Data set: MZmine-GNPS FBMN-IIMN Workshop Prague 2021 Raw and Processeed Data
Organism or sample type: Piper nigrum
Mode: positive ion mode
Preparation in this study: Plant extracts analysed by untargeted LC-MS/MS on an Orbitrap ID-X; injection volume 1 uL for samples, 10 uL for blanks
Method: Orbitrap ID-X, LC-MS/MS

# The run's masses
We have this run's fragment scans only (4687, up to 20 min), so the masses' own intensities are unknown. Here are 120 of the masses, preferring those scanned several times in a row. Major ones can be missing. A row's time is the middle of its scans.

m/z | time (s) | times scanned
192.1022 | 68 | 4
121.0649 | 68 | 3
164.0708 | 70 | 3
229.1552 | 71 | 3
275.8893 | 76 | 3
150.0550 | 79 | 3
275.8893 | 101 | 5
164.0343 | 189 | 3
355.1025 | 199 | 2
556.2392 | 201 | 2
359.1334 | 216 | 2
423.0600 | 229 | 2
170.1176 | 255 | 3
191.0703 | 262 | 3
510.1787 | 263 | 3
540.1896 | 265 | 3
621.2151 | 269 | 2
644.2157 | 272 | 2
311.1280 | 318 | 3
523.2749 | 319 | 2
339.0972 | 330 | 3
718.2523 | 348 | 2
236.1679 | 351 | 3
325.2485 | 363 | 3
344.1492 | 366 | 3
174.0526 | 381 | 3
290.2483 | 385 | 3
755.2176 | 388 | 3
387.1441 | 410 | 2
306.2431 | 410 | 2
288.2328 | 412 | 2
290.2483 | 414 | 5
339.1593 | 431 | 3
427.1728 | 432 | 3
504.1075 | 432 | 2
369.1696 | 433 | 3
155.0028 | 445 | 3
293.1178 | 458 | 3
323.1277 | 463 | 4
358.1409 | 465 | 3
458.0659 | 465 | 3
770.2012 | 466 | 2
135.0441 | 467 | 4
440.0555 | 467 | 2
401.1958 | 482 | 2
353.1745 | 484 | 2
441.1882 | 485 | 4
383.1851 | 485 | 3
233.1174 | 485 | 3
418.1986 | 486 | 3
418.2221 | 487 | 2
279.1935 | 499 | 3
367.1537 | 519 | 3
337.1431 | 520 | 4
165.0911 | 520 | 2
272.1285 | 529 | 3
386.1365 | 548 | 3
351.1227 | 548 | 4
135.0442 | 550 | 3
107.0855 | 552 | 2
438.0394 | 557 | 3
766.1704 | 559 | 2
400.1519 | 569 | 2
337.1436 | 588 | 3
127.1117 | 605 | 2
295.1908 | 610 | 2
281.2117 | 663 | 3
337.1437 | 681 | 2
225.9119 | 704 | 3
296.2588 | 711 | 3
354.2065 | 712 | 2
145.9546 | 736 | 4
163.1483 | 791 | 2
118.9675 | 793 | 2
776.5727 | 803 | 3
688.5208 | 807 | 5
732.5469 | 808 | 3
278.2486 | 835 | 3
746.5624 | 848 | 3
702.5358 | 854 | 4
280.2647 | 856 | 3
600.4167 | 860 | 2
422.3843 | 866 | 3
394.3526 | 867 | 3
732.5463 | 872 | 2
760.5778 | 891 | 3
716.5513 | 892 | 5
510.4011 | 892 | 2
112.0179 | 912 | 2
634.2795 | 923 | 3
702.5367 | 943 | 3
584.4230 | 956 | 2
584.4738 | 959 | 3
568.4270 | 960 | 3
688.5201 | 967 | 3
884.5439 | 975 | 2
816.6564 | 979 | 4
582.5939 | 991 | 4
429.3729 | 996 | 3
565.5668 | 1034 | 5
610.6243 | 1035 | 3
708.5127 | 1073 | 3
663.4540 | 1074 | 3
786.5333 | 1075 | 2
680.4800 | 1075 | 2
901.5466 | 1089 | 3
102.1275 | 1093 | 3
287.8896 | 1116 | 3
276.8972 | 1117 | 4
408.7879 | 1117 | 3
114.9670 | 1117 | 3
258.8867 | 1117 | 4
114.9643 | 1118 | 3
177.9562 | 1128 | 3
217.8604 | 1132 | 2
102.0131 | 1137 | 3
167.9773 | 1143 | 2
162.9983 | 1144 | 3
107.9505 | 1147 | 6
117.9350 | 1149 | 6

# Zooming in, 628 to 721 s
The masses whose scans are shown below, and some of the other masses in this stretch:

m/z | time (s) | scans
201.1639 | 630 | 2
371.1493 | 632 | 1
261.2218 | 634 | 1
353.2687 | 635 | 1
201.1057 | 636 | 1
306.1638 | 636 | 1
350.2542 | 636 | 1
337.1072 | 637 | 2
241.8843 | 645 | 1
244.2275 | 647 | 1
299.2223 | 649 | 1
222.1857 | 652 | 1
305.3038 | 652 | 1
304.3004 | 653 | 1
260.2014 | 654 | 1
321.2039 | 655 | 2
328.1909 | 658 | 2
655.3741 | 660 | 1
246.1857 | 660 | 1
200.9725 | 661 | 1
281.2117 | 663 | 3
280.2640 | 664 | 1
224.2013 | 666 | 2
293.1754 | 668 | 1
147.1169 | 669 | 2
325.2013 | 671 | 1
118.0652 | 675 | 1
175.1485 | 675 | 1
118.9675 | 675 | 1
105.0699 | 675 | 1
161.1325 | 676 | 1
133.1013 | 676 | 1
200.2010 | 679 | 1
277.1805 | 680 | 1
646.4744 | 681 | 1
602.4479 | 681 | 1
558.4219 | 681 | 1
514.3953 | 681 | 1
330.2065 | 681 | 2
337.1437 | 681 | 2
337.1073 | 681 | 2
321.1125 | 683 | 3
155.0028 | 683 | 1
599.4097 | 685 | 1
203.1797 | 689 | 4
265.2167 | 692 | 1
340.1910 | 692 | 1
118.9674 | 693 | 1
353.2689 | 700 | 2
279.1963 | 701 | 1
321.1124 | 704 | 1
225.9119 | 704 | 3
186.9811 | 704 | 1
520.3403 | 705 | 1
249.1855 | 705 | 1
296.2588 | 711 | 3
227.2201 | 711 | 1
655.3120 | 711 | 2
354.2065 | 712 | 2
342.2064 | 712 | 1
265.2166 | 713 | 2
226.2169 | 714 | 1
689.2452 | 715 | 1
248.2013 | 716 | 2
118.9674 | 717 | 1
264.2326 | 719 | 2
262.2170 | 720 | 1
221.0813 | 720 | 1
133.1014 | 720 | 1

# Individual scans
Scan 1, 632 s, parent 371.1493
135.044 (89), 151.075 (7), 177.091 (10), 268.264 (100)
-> The ion is C21H23O6+. Much of the strong signal is not assigned to this ion.

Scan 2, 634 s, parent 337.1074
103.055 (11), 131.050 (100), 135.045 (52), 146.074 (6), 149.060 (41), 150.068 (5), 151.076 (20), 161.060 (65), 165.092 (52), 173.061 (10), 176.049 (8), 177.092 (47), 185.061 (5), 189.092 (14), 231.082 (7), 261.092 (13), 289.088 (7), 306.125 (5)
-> Tentative composition C20H17O5+. The call may need more than this one scan.

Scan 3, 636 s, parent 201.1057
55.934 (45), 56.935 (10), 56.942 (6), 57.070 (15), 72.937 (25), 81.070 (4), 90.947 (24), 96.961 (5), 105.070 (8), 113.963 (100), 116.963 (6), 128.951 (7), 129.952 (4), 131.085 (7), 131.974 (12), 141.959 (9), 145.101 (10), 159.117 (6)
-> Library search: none. Formula: undetermined. Fragments with one fitting formula: 57.070 C4H9+.

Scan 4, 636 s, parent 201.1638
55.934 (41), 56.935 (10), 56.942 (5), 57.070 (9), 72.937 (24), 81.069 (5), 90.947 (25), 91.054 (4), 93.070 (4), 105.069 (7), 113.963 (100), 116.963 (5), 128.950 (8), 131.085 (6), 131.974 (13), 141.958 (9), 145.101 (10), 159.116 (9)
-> Tentative composition C15H21+. Much of the strong signal is not assigned to this ion.

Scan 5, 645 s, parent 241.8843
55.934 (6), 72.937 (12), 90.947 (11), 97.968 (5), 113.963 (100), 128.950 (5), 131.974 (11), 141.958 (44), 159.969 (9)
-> Likely inorganic or metal-containing ion. Estimated probability 0.80.

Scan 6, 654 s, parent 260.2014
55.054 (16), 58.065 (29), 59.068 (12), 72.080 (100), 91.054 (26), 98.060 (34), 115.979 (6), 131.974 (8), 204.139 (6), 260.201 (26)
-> C17H26NO+; most likely C17H25NO as [M+H]+. No structure assigned. Estimated probability 0.78.
Possible structures for C17H25NO [M+H]+ (probability):
  7-phenyl-1-pyrrolidin-1-ylheptan-1-one, O=C(CCCCCCc1ccccc1)N1CCCC1 46%
  not listed 54%
Peaks:
  260.201 C17H26NO+ precursor
  98.060 C5H8NO+
  91.054 C7H7+
  72.080 C4H10N+
  58.065 C3H8N+
  55.054 C4H7+

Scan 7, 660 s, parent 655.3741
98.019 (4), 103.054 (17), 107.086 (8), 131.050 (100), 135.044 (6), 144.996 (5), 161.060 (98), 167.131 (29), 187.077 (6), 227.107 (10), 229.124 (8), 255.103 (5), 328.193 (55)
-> [2M+H]+ of C20H25NO3; best candidate, uncertain: Retrofractamide A, CC(C)CNC(=O)C=CC=CCCC=Cc1ccc2c(c1)OCO2. Estimated probability 0.55. Likely class: Benzodioxoles. Another ion of the same compound would help confirm this.
Peaks:
  328.193 C23H24N2+•
  135.044 C8H7O2+
  131.050 C9H7O+
  107.086 C8H11+
  103.054 C8H7+

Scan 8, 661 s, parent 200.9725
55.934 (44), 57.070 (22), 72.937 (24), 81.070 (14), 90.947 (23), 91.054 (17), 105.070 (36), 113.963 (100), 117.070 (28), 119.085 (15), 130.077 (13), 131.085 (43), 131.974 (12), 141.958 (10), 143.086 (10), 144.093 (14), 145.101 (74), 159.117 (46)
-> Likely iron adduct ion: FeC5H7NO4+. Estimated probability 0.96.

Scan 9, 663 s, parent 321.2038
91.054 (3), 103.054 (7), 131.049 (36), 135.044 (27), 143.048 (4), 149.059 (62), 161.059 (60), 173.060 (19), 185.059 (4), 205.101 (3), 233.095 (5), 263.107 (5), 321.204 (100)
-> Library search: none. Tentative formulas, best first: C17H30NaO4+, score 0.21. Fragments with one fitting formula: 103.054 C8H7+.

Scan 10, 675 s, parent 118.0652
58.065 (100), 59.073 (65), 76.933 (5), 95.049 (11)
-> The ion is C8H8N+.

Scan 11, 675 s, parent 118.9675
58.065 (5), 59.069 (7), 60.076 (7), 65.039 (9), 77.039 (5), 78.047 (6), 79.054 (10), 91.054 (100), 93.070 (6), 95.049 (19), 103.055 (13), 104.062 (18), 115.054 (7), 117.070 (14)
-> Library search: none. Formula: undetermined.

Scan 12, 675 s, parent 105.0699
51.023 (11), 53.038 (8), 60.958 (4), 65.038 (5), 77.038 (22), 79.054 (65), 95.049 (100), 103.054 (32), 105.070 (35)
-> The ion is C8H9+.

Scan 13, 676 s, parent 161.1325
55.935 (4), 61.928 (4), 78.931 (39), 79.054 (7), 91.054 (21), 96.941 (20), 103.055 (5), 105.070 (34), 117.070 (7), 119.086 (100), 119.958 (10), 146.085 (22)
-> Tentative composition C12H17+. Possibly formed in the source. Estimated probability 0.66.
Peaks:
  119.086 C9H11+ loss of C3H6
  117.070 C9H9+ loss of C3H8
  105.070 C8H9+ loss of C4H8
  103.055 C8H7+ loss of C4H10
  91.054 C7H7+ loss of C5H10
  79.054 C6H7+ loss of C6H10

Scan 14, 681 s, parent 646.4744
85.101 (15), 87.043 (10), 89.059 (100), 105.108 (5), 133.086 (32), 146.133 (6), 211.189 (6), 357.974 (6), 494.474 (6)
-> [M+NH4]+ of C31H64O12; best candidate, uncertain: CCCCCCCCCOCCOCCOCCOCCOCCOCCOCCOCCOCCOCCOCCO. Estimated probability 0.66.
Possible structures for C31H64O12 [M+NH4]+ (probability):
  CCCCCCCCCOCCOCCOCCOCCOCCOCCOCCOCCOCCOCCOCCO 66%
  not listed 34%
Peaks:
  133.086 C6H13O3+
  89.059 C4H9O2+
  87.043 C4H7O2+
  85.101 C6H13+

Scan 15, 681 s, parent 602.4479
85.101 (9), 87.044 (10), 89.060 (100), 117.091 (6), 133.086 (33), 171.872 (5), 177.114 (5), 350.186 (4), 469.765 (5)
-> [M+NH4]+ of C29H60O11; best candidate, uncertain: CCCCCCCCCOCCOCCOCCOCCOCCOCCOCCOCCOCCOCCO. Estimated probability 0.57.
Possible structures for C29H60O11 [M+NH4]+ (probability):
  CCCCCCCCCOCCOCCOCCOCCOCCOCCOCCOCCOCCOCCO 57%
  not listed 43%
Peaks:
  133.086 C6H13O3+
  117.091 C6H13O2+
  89.060 C4H9O2+
  87.044 C4H7O2+
  85.101 C6H13+

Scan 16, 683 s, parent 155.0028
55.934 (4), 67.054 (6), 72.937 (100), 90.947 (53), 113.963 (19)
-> Likely inorganic or metal-containing ion. Estimated probability 0.80.

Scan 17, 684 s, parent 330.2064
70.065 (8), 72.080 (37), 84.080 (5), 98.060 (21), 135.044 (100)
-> [M+H]+ of C20H27NO3; best candidate, uncertain: Piperamide-C9:1, O=C(CCCCCCC=Cc1ccc2c(c1)OCO2)N1CCCC1. Estimated probability 0.66.
Possible structures for C20H27NO3 [M+H]+ (probability):
  Piperamide-C9:1, O=C(CCCCCCC=Cc1ccc2c(c1)OCO2)N1CCCC1 66%
  not listed 34%
Peaks:
  135.044 C8H7O2+
  98.060 C5H8NO+
  84.080 C5H10N+
  72.080 C4H10N+
  70.065 C4H8N+

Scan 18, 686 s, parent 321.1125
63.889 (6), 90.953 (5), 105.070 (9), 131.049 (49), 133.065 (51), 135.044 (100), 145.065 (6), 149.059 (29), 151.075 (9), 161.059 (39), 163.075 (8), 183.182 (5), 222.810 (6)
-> The ion is C20H17O4+. Estimated probability 0.99.
Possible structures for C20H20O6 [M+H-2H2O]+ (probability):
  2,3-bis(1,3-benzodioxol-5-ylmethyl)-4-hydroxybutanal, O=CC(Cc1ccc2c(c1)OCO2)C(CO)Cc1ccc2c(c1)OCO2 6%
  Cubebin, OC1OCC(Cc2ccc3c(c2)OCO3)C1Cc1ccc2c(c1)OCO2 6%
  not listed 88%
Peaks:
  163.075 C10H11O2+
  161.059 C10H9O2+
  151.075 C9H11O2+
  149.059 C9H9O2+
  145.065 C10H9O+
  135.044 C8H7O2+
  133.065 C9H9O+
  131.049 C9H7O+
  105.070 C8H9+

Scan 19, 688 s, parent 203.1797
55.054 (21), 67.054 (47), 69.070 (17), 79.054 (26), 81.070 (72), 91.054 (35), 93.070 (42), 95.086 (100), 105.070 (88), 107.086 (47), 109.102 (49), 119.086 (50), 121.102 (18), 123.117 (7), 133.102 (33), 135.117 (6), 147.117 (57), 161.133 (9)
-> The ion is C15H23+. Estimated probability 1.00.
Peaks:
  135.117 C10H15+ loss of C5H8
  133.102 C10H13+ loss of C5H10
  123.117 C9H15+ loss of C6H8
  121.102 C9H13+ loss of C6H10
  119.086 C9H11+ loss of C6H12
  109.102 C8H13+ loss of C7H10
  107.086 C8H11+ loss of C7H12
  105.070 C8H9+ loss of C7H14
  95.086 C7H11+
  93.070 C7H9+
  91.054 C7H7+
  81.070 C6H9+
  79.054 C6H7+
  69.070 C5H9+
  67.054 C5H7+
  55.054 C4H7+

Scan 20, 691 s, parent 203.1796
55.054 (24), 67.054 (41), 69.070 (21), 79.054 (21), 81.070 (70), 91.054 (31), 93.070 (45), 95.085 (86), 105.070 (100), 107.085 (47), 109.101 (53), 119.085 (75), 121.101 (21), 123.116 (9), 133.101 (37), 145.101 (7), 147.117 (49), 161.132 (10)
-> The ion is C15H23+. Estimated probability 1.00.
Peaks:
  161.132 C12H17+ loss of C3H6
  147.117 C11H15+ loss of C4H8
  145.101 C11H13+ loss of C4H10
  133.101 C10H13+ loss of C5H10
  123.116 C9H15+ loss of C6H8
  121.101 C9H13+ loss of C6H10
  119.085 C9H11+ loss of C6H12
  109.101 C8H13+ loss of C7H10
  107.085 C8H11+ loss of C7H12
  105.070 C8H9+ loss of C7H14
  95.085 C7H11+
  93.070 C7H9+
  91.054 C7H7+
  81.070 C6H9+
  79.054 C6H7+
  69.070 C5H9+
  67.054 C5H7+
  55.054 C4H7+

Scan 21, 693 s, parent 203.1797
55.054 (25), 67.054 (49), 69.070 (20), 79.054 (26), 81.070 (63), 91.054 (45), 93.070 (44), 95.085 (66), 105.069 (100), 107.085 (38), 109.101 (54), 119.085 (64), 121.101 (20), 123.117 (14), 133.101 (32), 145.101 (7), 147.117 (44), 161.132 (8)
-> The ion is C15H23+. Estimated probability 1.00.
Peaks:
  161.132 C12H17+ loss of C3H6
  147.117 C11H15+ loss of C4H8
  145.101 C11H13+ loss of C4H10
  133.101 C10H13+ loss of C5H10
  123.117 C9H15+ loss of C6H8
  121.101 C9H13+ loss of C6H10
  119.085 C9H11+ loss of C6H12
  109.101 C8H13+ loss of C7H10
  107.085 C8H11+ loss of C7H12
  105.069 C8H9+ loss of C7H14
  95.085 C7H11+
  93.070 C7H9+
  91.054 C7H7+
  81.070 C6H9+
  79.054 C6H7+
  69.070 C5H9+
  67.054 C5H7+
  55.054 C4H7+

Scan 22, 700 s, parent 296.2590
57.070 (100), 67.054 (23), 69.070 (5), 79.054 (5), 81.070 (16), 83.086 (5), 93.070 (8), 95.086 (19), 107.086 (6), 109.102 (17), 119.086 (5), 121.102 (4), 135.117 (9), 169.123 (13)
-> The ion is C18H34NO2+. Estimated probability 0.99.
Peaks:
  135.117 C10H15+
  121.102 C9H13+
  109.102 C8H13+
  107.086 C8H11+
  95.086 C7H11+
  93.070 C7H9+
  83.086 C6H11+
  81.070 C6H9+
  79.054 C6H7+
  69.070 C5H9+
  67.054 C5H7+
  57.070 C4H9+

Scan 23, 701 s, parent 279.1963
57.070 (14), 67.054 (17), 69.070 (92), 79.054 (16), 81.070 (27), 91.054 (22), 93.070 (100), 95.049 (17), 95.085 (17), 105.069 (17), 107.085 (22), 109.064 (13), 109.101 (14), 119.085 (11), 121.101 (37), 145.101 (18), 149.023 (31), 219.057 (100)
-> Tentative composition C17H27O3+. Estimated probability 0.89.
Peaks:
  145.101 C11H13+
  121.101 C9H13+
  119.085 C9H11+
  109.101 C8H13+
  109.064 C7H9O+
  107.085 C8H11+
  105.069 C8H9+
  95.085 C7H11+
  95.049 C6H7O+
  93.070 C7H9+
  91.054 C7H7+
  81.070 C6H9+
  79.054 C6H7+
  69.070 C5H9+
  67.054 C5H7+
  57.070 C4H9+

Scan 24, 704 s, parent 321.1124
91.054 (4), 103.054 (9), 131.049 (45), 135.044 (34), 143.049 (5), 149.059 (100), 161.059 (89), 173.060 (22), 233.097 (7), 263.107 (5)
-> The ion is C20H17O4+. Estimated probability 0.99.
Peaks:
  263.107 C18H15O2+ loss of C2H2O2
  173.060 C11H9O2+
  161.059 C10H9O2+
  149.059 C9H9O2+
  143.049 C10H7O+
  135.044 C8H7O2+
  131.049 C9H7O+
  103.054 C8H7+
  91.054 C7H7+

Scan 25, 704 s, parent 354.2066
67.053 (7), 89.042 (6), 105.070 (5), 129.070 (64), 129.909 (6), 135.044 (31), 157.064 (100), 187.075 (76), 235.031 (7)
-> The ion is C22H28NO3+. Estimated probability 0.99. Likely class: Benzodioxoles.
Peaks:
  187.075 C12H11O2+
  157.064 C11H9O+
  135.044 C8H7O2+
  129.070 C10H9+
  105.070 C8H9+
  67.053 C5H7+

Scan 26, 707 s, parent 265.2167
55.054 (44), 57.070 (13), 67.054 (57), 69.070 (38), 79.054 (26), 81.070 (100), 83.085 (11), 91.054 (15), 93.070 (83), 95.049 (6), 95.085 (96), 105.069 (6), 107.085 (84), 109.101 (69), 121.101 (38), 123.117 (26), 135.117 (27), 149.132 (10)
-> The ion is C17H29O2+. Estimated probability 1.00.
Peaks:
  149.132 C11H17+
  135.117 C10H15+
  123.117 C9H15+
  121.101 C9H13+
  109.101 C8H13+
  107.085 C8H11+
  105.069 C8H9+
  95.085 C7H11+
  95.049 C6H7O+
  93.070 C7H9+
  91.054 C7H7+
  83.085 C6H11+
  81.070 C6H9+
  79.054 C6H7+
  69.070 C5H9+
  67.054 C5H7+
  57.070 C4H9+
  55.054 C4H7+

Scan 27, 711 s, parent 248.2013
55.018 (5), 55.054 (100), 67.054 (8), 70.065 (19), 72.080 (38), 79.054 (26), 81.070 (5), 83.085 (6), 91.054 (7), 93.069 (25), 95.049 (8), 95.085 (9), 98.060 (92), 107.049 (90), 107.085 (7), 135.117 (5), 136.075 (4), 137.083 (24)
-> C16H26NO+; most likely C16H25NO as [M+H]+. No structure assigned. Estimated probability 0.96.
Peaks:
  137.083 C8H11NO+•
  136.075 C8H10NO+
  135.117 C10H15+
  107.085 C8H11+
  107.049 C7H7O+
  98.060 C5H8NO+
  95.085 C7H11+
  95.049 C6H7O+
  93.069 C7H9+
  91.054 C7H7+
  83.085 C6H11+
  81.070 C6H9+
  79.054 C6H7+
  72.080 C4H10N+
  70.065 C4H8N+
  67.054 C5H7+
  55.054 C4H7+
  55.018 C3H3O+

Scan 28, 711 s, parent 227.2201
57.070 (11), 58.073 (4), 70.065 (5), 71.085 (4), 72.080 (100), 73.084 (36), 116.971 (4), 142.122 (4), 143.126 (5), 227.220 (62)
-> C14H28NO+; most likely C14H27NO as [M+H]+. No structure assigned. The selected precursor is its M+1 isotope peak. Estimated probability 0.86.

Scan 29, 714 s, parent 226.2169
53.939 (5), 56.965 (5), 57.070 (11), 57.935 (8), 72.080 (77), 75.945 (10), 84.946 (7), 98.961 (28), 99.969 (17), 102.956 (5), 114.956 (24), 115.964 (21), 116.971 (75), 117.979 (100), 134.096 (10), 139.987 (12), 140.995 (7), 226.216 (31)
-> Tentative composition C14H28NO+. The call may need more than this one scan. Much of the strong signal is not assigned to this ion.

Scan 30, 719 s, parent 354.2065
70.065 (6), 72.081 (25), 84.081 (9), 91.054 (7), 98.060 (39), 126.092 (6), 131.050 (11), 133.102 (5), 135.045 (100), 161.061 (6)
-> Tentative composition C22H28NO3+. The call may need more than this one scan. Estimated probability 0.60.
Peaks:
  135.045 C8H7O2+
  131.050 C9H7O+
  126.092 C7H12NO+
  98.060 C5H8NO+
  91.054 C7H7+
  84.081 C5H10N+
  72.081 C4H10N+
  70.065 C4H8N+

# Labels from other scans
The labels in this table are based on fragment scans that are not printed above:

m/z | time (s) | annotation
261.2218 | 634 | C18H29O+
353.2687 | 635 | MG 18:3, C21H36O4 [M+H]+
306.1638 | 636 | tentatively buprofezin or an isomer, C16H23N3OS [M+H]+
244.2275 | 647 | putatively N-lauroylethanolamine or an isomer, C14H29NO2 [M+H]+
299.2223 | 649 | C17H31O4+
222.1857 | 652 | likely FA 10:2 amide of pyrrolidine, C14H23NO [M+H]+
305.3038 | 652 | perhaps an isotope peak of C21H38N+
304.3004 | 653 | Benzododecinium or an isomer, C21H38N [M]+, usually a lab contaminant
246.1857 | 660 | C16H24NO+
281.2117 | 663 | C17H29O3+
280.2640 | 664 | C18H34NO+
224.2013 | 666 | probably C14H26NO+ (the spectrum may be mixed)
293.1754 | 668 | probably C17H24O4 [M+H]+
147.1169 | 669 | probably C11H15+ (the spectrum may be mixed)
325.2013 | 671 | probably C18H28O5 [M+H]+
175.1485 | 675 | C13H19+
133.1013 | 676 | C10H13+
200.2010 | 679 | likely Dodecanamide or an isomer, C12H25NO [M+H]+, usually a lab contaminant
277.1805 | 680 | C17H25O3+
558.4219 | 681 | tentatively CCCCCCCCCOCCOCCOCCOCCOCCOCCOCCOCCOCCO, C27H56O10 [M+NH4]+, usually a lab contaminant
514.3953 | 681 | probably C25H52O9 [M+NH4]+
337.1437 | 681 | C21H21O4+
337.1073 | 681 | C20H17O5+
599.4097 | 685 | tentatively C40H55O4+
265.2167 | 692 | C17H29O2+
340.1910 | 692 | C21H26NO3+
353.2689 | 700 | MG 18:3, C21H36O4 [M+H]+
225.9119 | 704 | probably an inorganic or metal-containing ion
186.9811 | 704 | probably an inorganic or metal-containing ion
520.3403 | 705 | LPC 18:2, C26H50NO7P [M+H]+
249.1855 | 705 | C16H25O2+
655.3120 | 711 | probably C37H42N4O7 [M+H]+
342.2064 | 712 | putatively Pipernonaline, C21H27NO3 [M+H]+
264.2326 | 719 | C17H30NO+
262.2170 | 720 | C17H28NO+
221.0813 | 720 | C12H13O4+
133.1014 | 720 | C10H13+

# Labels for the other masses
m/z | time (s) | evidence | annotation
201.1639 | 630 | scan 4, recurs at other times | tentatively C15H21+ (the spectrum may be mixed) (perhaps background, or a peak's tail)
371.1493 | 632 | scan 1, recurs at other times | probably C21H23O6+ (the spectrum may be mixed) (perhaps background, or a peak's tail)
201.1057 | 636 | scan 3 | unassigned
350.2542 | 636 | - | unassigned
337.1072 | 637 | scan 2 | tentatively C20H17O5+
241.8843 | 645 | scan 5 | probably an inorganic or metal-containing ion
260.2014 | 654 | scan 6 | probably C17H25NO [M+H]+
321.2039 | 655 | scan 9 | unassigned
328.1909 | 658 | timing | probably [M+H]+ of the molecule that gives 655.3741 (tentatively Retrofractamide A)
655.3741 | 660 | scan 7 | tentatively Retrofractamide A, C20H25NO3 [2M+H]+
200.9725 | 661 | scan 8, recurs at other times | probably an iron adduct ion (perhaps background, or a peak's tail)
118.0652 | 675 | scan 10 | probably C8H8N+
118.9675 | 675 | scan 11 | unassigned
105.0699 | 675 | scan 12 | probably C8H9+
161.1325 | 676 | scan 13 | tentatively C12H17+
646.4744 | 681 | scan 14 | tentatively CCCCCCCCCOCCOCCOCCOCCOCCOCCOCCOCCOCCOCCOCCO, C31H64O12 [M+NH4]+, usually a lab contaminant
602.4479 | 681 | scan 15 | tentatively CCCCCCCCCOCCOCCOCCOCCOCCOCCOCCOCCOCCOCCO, C29H60O11 [M+NH4]+, usually a lab contaminant
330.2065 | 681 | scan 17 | tentatively Piperamide-C9:1, C20H27NO3 [M+H]+
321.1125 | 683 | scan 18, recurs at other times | C20H17O4+ (perhaps background, or a peak's tail)
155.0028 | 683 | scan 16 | probably an inorganic or metal-containing ion
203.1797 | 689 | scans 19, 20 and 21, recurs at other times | C15H23+ (perhaps background, or a peak's tail)
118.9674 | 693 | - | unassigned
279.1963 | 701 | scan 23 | tentatively C17H27O3+
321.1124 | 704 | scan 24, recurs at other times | C20H17O4+ (perhaps background, or a peak's tail)
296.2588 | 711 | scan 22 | C18H34NO2+
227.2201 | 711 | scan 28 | perhaps an isotope peak of C14H28NO+
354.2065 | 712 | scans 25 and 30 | C22H28NO3+
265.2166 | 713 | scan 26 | C17H29O2+
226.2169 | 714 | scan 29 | tentatively C14H28NO+ (the spectrum may be mixed)
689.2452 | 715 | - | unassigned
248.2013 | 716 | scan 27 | probably C16H25NO [M+H]+
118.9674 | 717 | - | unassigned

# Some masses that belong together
- At 660 s, 2 masses probably come from one molecule, tentatively Retrofractamide A (C20H25NO3): 655.3741 [2M+H]+ and 328.1909 [M+H]+.